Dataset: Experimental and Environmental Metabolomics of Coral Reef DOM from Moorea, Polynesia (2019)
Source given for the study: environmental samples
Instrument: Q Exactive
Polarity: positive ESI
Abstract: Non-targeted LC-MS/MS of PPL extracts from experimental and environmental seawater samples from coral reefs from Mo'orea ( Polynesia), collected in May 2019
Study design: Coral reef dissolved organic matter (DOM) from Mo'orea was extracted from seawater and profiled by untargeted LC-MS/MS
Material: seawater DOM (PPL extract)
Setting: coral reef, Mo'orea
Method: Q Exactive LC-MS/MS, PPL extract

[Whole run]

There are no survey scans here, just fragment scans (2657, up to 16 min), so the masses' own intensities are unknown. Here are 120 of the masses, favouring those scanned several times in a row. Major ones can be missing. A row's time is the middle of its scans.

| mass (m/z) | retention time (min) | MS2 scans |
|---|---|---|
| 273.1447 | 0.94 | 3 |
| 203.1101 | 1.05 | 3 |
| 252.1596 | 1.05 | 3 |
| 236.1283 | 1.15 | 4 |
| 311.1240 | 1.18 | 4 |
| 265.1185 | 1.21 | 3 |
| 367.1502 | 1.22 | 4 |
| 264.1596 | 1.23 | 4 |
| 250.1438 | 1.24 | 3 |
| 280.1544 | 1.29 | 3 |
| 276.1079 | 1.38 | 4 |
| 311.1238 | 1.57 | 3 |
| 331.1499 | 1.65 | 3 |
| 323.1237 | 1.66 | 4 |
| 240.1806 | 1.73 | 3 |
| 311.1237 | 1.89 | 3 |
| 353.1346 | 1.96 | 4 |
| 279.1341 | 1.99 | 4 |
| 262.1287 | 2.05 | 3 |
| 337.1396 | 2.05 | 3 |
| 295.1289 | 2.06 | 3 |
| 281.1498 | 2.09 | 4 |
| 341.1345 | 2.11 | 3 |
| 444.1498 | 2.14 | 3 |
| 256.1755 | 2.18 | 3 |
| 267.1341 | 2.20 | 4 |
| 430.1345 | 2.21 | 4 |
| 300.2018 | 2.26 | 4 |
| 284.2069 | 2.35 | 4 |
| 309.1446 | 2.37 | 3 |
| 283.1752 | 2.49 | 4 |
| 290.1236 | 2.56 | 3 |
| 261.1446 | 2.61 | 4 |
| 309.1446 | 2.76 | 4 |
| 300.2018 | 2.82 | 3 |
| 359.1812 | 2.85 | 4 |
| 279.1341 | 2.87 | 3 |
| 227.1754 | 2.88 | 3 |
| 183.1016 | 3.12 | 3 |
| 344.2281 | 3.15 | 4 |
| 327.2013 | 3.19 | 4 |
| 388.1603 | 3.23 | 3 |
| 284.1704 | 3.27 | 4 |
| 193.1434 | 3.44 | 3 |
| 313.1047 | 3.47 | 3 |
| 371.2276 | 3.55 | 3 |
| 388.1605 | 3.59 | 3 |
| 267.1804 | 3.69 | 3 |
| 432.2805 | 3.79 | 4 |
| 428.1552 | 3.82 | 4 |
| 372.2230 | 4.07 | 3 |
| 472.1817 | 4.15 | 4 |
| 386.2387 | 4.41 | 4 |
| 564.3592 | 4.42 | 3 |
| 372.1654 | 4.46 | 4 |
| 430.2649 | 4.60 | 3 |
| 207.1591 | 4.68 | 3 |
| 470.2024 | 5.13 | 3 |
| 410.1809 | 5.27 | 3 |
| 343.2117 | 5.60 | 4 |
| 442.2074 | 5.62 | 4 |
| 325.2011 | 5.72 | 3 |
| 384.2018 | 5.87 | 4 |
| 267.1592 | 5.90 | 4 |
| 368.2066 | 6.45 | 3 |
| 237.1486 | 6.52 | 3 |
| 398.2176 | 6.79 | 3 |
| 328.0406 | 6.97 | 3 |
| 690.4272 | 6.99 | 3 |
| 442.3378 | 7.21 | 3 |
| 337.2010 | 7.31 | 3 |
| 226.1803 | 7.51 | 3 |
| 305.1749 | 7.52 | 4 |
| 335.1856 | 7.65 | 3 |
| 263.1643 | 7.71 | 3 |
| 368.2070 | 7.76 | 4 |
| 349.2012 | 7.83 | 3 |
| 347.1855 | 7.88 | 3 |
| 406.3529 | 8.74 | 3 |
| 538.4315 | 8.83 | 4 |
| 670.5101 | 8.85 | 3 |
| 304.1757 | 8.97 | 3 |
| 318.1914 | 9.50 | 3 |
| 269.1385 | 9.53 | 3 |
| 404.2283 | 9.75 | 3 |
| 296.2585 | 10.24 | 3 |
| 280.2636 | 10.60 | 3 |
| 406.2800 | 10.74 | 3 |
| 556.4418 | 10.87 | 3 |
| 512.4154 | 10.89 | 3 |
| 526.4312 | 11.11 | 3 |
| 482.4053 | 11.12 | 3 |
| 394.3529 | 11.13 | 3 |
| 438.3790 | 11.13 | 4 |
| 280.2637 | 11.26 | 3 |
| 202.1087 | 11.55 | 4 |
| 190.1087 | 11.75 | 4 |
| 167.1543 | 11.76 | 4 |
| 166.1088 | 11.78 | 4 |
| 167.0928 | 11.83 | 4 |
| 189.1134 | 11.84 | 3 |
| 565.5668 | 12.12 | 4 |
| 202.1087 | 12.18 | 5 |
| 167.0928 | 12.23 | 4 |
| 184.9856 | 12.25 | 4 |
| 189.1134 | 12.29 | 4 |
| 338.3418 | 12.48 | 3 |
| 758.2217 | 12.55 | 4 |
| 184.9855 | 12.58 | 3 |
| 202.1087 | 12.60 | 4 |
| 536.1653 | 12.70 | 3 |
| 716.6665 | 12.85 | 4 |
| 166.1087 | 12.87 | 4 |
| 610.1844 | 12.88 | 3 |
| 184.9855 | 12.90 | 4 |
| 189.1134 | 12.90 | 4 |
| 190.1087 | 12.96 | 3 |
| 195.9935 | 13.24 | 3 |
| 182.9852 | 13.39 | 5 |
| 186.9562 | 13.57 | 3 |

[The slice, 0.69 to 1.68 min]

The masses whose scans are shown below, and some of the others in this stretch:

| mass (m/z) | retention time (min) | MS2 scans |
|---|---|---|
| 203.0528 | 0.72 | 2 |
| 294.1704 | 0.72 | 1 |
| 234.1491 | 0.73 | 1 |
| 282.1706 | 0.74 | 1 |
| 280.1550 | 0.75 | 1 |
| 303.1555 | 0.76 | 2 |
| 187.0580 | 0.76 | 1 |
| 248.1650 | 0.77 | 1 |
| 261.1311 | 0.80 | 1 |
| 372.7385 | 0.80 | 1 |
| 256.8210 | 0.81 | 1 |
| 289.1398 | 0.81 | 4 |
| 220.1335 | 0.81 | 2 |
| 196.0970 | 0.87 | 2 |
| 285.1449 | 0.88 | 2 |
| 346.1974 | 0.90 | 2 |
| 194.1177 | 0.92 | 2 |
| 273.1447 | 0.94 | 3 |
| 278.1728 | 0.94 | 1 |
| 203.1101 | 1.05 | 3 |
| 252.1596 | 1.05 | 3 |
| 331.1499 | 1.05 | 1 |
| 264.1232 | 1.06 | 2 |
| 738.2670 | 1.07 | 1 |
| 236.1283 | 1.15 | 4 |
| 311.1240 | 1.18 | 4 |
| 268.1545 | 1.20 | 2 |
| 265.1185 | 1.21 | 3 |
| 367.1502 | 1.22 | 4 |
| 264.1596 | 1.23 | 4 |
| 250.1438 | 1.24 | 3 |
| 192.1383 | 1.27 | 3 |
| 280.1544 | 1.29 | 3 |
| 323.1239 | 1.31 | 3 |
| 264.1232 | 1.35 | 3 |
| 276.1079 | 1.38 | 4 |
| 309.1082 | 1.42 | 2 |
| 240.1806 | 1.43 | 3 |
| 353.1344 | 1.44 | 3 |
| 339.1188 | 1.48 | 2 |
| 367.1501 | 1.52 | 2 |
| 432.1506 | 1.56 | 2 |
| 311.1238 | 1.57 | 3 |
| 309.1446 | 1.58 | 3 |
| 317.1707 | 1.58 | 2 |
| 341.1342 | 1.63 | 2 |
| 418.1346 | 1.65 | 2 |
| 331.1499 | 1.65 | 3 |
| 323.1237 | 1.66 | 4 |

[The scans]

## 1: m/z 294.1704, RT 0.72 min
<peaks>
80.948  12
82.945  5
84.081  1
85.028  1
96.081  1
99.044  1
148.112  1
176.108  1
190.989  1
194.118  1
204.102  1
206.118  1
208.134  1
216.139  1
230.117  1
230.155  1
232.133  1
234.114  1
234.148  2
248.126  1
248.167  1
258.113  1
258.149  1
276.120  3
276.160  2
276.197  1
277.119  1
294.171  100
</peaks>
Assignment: Tentative composition C16H24NO4+. This scan alone may not settle the call.

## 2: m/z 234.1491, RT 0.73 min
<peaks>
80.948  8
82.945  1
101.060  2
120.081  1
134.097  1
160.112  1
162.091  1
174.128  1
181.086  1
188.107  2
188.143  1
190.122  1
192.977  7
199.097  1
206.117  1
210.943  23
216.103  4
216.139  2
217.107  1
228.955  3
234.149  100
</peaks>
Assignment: Tentative composition C14H20NO2+. This scan alone may not settle the call.

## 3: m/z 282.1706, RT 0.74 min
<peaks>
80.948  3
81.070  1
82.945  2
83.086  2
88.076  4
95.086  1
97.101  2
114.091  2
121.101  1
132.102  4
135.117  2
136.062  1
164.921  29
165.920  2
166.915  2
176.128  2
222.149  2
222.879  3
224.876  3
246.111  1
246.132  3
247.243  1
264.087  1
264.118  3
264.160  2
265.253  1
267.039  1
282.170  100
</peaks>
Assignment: The ion is C15H24NO4+. This scan alone may not settle the call.

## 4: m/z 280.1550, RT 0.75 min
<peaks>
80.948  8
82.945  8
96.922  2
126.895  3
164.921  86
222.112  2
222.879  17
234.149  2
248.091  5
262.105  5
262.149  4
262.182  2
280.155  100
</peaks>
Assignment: Tentative composition C15H22NO4+. This scan alone may not settle the call.

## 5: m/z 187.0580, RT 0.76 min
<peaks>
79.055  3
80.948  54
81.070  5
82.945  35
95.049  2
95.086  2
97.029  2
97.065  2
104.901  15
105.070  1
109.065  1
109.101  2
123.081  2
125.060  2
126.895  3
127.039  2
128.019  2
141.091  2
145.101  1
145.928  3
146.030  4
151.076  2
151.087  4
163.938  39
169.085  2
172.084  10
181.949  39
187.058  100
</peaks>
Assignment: Tentative composition C6H12NaO5+. This scan alone may not settle the call. Some main peaks are unassigned, so the spectrum may be mixed.

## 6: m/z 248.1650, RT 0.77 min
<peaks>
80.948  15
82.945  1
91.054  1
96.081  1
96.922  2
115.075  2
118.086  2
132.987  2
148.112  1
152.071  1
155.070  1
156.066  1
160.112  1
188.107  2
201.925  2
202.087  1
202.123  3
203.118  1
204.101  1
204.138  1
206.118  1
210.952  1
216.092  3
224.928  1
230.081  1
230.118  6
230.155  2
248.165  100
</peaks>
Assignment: Tentative composition C15H22NO2+. This scan alone may not settle the call.

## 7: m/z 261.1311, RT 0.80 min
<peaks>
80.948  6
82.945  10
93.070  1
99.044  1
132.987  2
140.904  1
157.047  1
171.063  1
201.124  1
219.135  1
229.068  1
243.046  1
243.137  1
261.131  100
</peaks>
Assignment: The ion is C10H22NaO6+. Another ion of the same compound would help confirm this.

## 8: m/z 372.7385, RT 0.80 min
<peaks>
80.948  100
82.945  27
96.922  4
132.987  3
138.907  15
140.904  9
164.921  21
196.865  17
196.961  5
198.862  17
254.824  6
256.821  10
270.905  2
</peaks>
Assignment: Reads as inorganic or metal-containing ion. (p = 0.80)

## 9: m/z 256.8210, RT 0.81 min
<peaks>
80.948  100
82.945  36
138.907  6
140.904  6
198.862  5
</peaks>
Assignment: Reads as inorganic or metal-containing ion. (p = 0.80)

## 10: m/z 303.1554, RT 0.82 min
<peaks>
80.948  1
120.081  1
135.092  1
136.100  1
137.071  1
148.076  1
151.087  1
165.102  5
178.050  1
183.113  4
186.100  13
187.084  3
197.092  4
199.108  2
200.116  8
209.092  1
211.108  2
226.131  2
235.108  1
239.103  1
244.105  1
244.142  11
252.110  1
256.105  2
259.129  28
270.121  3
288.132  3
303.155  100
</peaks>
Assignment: C13H23N2O6+; most likely C13H22N2O6 as [M+H]+. No structure assigned. (p = 1.00). Likely class: Carboxylic acids and derivatives.
Annotated peaks: 135.092: C8H11N2+ (loss of C5H12O6); 151.087: C8H11N2O+ (loss of C5H12O5); 165.102: C9H13N2O+ (loss of C4H10O5); 183.113: C9H15N2O2+ (loss of C4H8O4); 197.092: C9H13N2O3+ (loss of C4H10O3); 199.108: C9H15N2O3+ (loss of C4H8O3); 211.108: C10H15N2O3+ (loss of C3H8O3); 259.129: C11H19N2O5+ (loss of C2H4O); 303.155: C13H23N2O6+ precursor
Possible structures for C13H22N2O6 [M+H]+ (probability): CN=C1CC(O)(CO)CC(NC(C(=O)O)C(C)O)=C1OC: 0.39; COC1=C(NCC(C)O)CC(O)(CO)CC1=NCC(=O)O: 0.14; Palythinol, COC1=C(NC(C)CO)CC(O)(CO)CC1=NCC(=O)O: 0.10; none of these: 0.37

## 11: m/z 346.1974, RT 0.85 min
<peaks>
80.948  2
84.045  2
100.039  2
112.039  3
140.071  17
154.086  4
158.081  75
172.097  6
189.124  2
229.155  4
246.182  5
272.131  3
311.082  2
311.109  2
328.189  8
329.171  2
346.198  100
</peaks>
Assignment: C15H28N3O6+; most likely C15H27N3O6 as [M+H]+. No structure assigned. (p = 0.99). Likely class: Carboxylic acids and derivatives.
Annotated peaks: 112.039: C5H6NO2+; 140.071: C7H10NO2+; 154.086: C8H12NO2+ (loss of C7H16N2O4); 158.081: C7H12NO3+ (loss of C8H16N2O3); 172.097: C8H14NO3+ (loss of C7H14N2O3); 229.155: C11H21N2O3+ (loss of C4H7NO3); 246.182: C11H24N3O3+ (loss of C4H4O3); 346.198: C15H28N3O6+ precursor
Possible structures for C15H27N3O6 [M+H]+ (probability): O=C(O)CCC(=O)NCCCCNCCCNC(=O)CCC(=O)O (in silico): 0.22; none of these: 0.78

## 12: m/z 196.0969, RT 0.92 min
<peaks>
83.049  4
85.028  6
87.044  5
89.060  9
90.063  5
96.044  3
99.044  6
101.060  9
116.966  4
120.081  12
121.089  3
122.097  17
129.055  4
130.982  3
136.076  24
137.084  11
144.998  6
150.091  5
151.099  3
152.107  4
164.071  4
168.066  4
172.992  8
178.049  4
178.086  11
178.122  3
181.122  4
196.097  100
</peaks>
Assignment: The ion is C10H14NO3+. (p = 0.97).
Annotated peaks: 83.049: C5H7O+ (loss of C5H7NO2); 85.028: C4H5O2+ (loss of C6H9NO); 87.044: C4H7O2+ (loss of C6H7NO); 89.060: C4H9O2+ (loss of C6H5NO); 96.044: C5H6NO+ (loss of C5H8O2); 99.044: C5H7O2+ (loss of C5H7NO); 101.060: C5H9O2+ (loss of C5H5NO); 120.081: C8H10N+ (loss of C2H4O3); 121.089: C8H11N+•; 122.097: C8H12N+ (loss of C2H2O3); 129.055: C6H9O3+ (loss of C4H5N); 136.076: C8H10NO+ (loss of C2H4O2); 137.084: C8H11NO+•; 150.091: C9H12NO+ (loss of CH2O2); 151.099: C9H13NO+•; 152.107: C9H14NO+ (loss of CO2); 164.071: C9H10NO2+ (loss of CH4O); 168.066: C8H10NO3+ (loss of C2H4); 178.086: C10H12NO2+ (loss of H2O); 196.097: C10H14NO3+ precursor

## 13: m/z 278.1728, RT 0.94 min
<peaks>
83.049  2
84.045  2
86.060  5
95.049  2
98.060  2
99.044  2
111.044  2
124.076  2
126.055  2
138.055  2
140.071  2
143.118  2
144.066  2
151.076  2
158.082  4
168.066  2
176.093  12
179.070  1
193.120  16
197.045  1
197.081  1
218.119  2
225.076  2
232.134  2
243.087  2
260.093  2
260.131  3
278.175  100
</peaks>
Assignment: Small ions: 158.082 C7H12NO3+, 144.066 C6H10NO3+, 143.118 C7H15N2O+, 140.071 C7H10NO2+, 126.055 C6H8NO2+, 124.076 C7H10NO+, 111.044 C6H7O2+, 99.044 C5H7O2+, 98.060 C5H8NO+, 95.049 C6H7O+, 86.060 C4H8NO+, 84.045 C4H6NO+, 83.049 C5H7O+. Formula: undetermined. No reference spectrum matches.

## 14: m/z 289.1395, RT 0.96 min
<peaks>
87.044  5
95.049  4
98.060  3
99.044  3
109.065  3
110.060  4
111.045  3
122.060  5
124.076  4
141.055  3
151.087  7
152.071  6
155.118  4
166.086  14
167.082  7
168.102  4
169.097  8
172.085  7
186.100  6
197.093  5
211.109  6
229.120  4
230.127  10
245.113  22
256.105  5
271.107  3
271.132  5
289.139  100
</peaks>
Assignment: C12H21N2O6+; most likely C12H20N2O6 as [M+H]+. No structure assigned. (p = 0.97).
Annotated peaks: 87.044: C4H7O2+; 95.049: C6H7O+ (loss of C6H14N2O5); 98.060: C5H8NO+ (loss of C7H13NO5); 99.044: C5H7O2+ (loss of C7H14N2O4); 109.065: C7H9O+ (loss of C5H12N2O5); 110.060: C6H8NO+ (loss of C6H13NO5); 111.045: C6H7O2+ (loss of C6H14N2O4); 122.060: C7H8NO+ (loss of C5H13NO5); 124.076: C7H10NO+ (loss of C5H11NO5); 141.055: C7H9O3+ (loss of C5H12N2O3); 151.087: C8H11N2O+ (loss of C4H10O5); 152.071: C8H10NO2+ (loss of C4H11NO4); 155.118: C8H15N2O+ (loss of C4H6O5); 166.086: C9H12NO2+ (loss of C3H9NO4); 167.082: C8H11N2O2+ (loss of C4H10O4); 168.102: C9H14NO2+ (loss of C3H7NO4); 169.097: C8H13N2O2+ (loss of C4H8O4); 197.093: C9H13N2O3+ (loss of C3H8O3); 211.109: C10H15N2O3+ (loss of C2H6O3); 245.113: C10H17N2O5+ (loss of C2H4O); 256.105: C11H16N2O5+•; 289.139: C12H21N2O6+ precursor
Possible structures for C12H20N2O6 [M+H]+ (probability): COC1=C(NC(C(=O)O)C(C)O)CC(O)(CO)CC1=N: 0.20; none of these: 0.80

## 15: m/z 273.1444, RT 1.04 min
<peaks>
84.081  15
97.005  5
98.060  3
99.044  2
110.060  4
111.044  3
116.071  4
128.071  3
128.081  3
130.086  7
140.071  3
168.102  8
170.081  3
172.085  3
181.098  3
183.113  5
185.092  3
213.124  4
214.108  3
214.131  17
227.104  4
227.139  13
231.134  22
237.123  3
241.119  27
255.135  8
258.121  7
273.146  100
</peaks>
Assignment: The ion is C12H21N2O5+. (p = 1.00). Likely class: Carboxylic acids and derivatives.
Annotated peaks: 84.081: C5H10N+ (loss of C7H11NO5); 98.060: C5H8NO+ (loss of C7H13NO4); 99.044: C5H7O2+ (loss of C7H14N2O3); 110.060: C6H8NO+ (loss of C6H13NO4); 111.044: C6H7O2+ (loss of C6H14N2O3); 116.071: C5H10NO2+ (loss of C7H11NO3); 128.071: C6H10NO2+ (loss of C6H11NO3); 130.086: C6H12NO2+ (loss of C6H9NO3); 140.071: C7H10NO2+ (loss of C5H11NO3); 168.102: C9H14NO2+ (loss of C3H7NO3); 170.081: C8H12NO3+ (loss of C4H9NO2); 181.098: C9H13N2O2+ (loss of C3H8O3); 183.113: C9H15N2O2+ (loss of C3H6O3); 185.092: C8H13N2O3+ (loss of C4H8O2); 213.124: C10H17N2O3+ (loss of C2H4O2); 214.108: C10H16NO4+ (loss of C2H5NO); 227.104: C10H15N2O4+ (loss of C2H6O); 227.139: C11H19N2O3+ (loss of CH2O2); 231.134: C10H19N2O4+ (loss of C2H2O); 237.123: C12H17N2O3+ (loss of 2 H2O); 241.119: C11H17N2O4+ (loss of CH4O); 258.121: C11H18N2O5+•; 273.146: C12H21N2O5+ precursor

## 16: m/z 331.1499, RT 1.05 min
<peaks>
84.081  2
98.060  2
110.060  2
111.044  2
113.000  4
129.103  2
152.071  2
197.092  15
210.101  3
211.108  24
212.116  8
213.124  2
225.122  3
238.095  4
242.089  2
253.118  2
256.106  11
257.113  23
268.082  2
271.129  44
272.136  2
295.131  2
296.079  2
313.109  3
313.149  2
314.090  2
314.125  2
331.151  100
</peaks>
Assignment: C14H23N2O7+; most likely C14H22N2O7 as [M+H]+. No structure assigned. (p = 0.94).
Annotated peaks: 98.060: C5H8NO+; 110.060: C6H8NO+; 111.044: C6H7O2+; 129.103: C6H13N2O+; 152.071: C8H10NO2+ (loss of C6H13NO5); 197.092: C9H13N2O3+ (loss of C5H10O4); 211.108: C10H15N2O3+ (loss of C4H8O4); 212.116: C10H16N2O3+•; 213.124: C10H17N2O3+ (loss of C4H6O4); 253.118: C12H17N2O4+ (loss of C2H6O3); 256.106: C11H16N2O5+•; 257.113: C11H17N2O5+ (loss of C3H6O2); 268.082: C12H14NO6+; 271.129: C12H19N2O5+ (loss of C2H4O2); 331.151: C14H23N2O7+ precursor

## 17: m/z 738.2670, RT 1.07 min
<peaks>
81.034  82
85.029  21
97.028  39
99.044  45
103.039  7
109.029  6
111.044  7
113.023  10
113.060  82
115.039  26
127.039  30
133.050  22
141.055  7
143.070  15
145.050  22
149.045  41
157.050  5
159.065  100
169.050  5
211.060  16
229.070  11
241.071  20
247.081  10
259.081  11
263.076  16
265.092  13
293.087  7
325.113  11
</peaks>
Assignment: C27H48NO22+; most likely C27H44O22 as [M+NH4]+. No structure assigned. (p = 0.81).
Annotated peaks: 81.034: C5H5O+; 85.029: C4H5O2+; 97.028: C5H5O2+; 99.044: C5H7O2+; 103.039: C4H7O3+; 109.029: C6H5O2+; 111.044: C6H7O2+; 113.023: C5H5O3+; 113.060: C6H9O2+; 115.039: C5H7O3+; 127.039: C6H7O3+; 133.050: C5H9O4+; 141.055: C7H9O3+; 143.070: C7H11O3+; 145.050: C6H9O4+; 149.045: C5H9O5+; 157.050: C7H9O4+; 159.065: C7H11O4+; 169.050: C8H9O4+; 211.060: C10H11O5+; 229.070: C10H13O6+; 241.071: C11H13O6+; 247.081: C10H15O7+; 259.081: C11H15O7+; 263.076: C10H15O8+; 265.092: C10H17O8+; 293.087: C11H17O9+; 325.113: C12H21O10+

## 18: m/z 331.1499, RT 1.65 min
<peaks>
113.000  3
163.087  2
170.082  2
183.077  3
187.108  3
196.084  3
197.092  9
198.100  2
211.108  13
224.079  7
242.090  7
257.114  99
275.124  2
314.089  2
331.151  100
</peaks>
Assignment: C14H23N2O7+; most likely C14H22N2O7 as [M+H]+. No structure assigned. (p = 0.92). Likely class: Carboxylic acids and derivatives.
Annotated peaks: 197.092: C9H13N2O3+ (loss of C5H10O4); 211.108: C10H15N2O3+ (loss of C4H8O4); 257.114: C11H17N2O5+ (loss of C3H6O2); 331.151: C14H23N2O7+ precursor

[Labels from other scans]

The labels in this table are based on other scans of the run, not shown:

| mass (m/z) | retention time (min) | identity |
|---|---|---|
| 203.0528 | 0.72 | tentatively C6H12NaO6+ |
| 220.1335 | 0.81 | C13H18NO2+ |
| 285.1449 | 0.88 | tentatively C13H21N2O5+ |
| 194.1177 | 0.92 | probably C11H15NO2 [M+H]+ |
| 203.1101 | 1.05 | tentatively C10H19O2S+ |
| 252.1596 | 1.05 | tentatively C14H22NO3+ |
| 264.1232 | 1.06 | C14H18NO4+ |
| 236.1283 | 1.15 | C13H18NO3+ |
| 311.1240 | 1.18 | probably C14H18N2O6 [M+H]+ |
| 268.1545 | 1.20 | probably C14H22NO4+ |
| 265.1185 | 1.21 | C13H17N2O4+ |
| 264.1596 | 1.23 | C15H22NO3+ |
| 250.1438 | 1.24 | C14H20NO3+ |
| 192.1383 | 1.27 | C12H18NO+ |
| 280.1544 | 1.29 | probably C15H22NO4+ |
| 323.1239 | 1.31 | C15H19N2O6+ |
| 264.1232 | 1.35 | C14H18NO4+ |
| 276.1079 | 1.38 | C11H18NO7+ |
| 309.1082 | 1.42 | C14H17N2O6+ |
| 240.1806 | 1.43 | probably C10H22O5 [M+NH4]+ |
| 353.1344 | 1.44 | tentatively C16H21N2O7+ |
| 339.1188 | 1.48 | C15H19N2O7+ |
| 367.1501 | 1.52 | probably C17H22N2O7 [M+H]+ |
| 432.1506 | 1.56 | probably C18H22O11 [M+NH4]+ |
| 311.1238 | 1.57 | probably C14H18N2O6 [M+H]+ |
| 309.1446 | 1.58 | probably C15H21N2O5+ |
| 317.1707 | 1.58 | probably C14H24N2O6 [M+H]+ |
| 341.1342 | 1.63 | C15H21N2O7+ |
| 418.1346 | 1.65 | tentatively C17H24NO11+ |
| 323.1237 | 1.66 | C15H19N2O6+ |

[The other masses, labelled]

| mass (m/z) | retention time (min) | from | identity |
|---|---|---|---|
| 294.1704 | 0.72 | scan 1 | tentatively C16H24NO4+ |
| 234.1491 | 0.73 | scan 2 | tentatively C14H20NO2+ |
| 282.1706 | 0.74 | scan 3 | probably C15H24NO4+ |
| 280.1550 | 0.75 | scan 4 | tentatively C15H22NO4+ |
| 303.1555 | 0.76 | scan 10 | probably C13H22N2O6 [M+H]+ |
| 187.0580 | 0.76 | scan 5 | tentatively C6H12NaO5+ (the spectrum may be mixed) |
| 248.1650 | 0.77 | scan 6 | tentatively C15H22NO2+ |
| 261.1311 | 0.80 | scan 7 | probably C10H22NaO6+ |
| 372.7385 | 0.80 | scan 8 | probably an inorganic or metal-containing ion |
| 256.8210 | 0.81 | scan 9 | probably an inorganic or metal-containing ion |
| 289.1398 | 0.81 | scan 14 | probably C12H20N2O6 [M+H]+ |
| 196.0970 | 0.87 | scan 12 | C10H14NO3+ |
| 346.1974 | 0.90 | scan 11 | probably C15H27N3O6 [M+H]+ |
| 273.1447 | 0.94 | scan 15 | C12H21N2O5+ |
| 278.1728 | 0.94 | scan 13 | unknown |
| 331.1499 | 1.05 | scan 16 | probably C14H22N2O7 [M+H]+ |
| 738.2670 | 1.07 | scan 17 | probably C27H44O22 [M+NH4]+ |
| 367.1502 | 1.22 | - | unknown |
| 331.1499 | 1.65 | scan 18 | probably C14H22N2O7 [M+H]+ |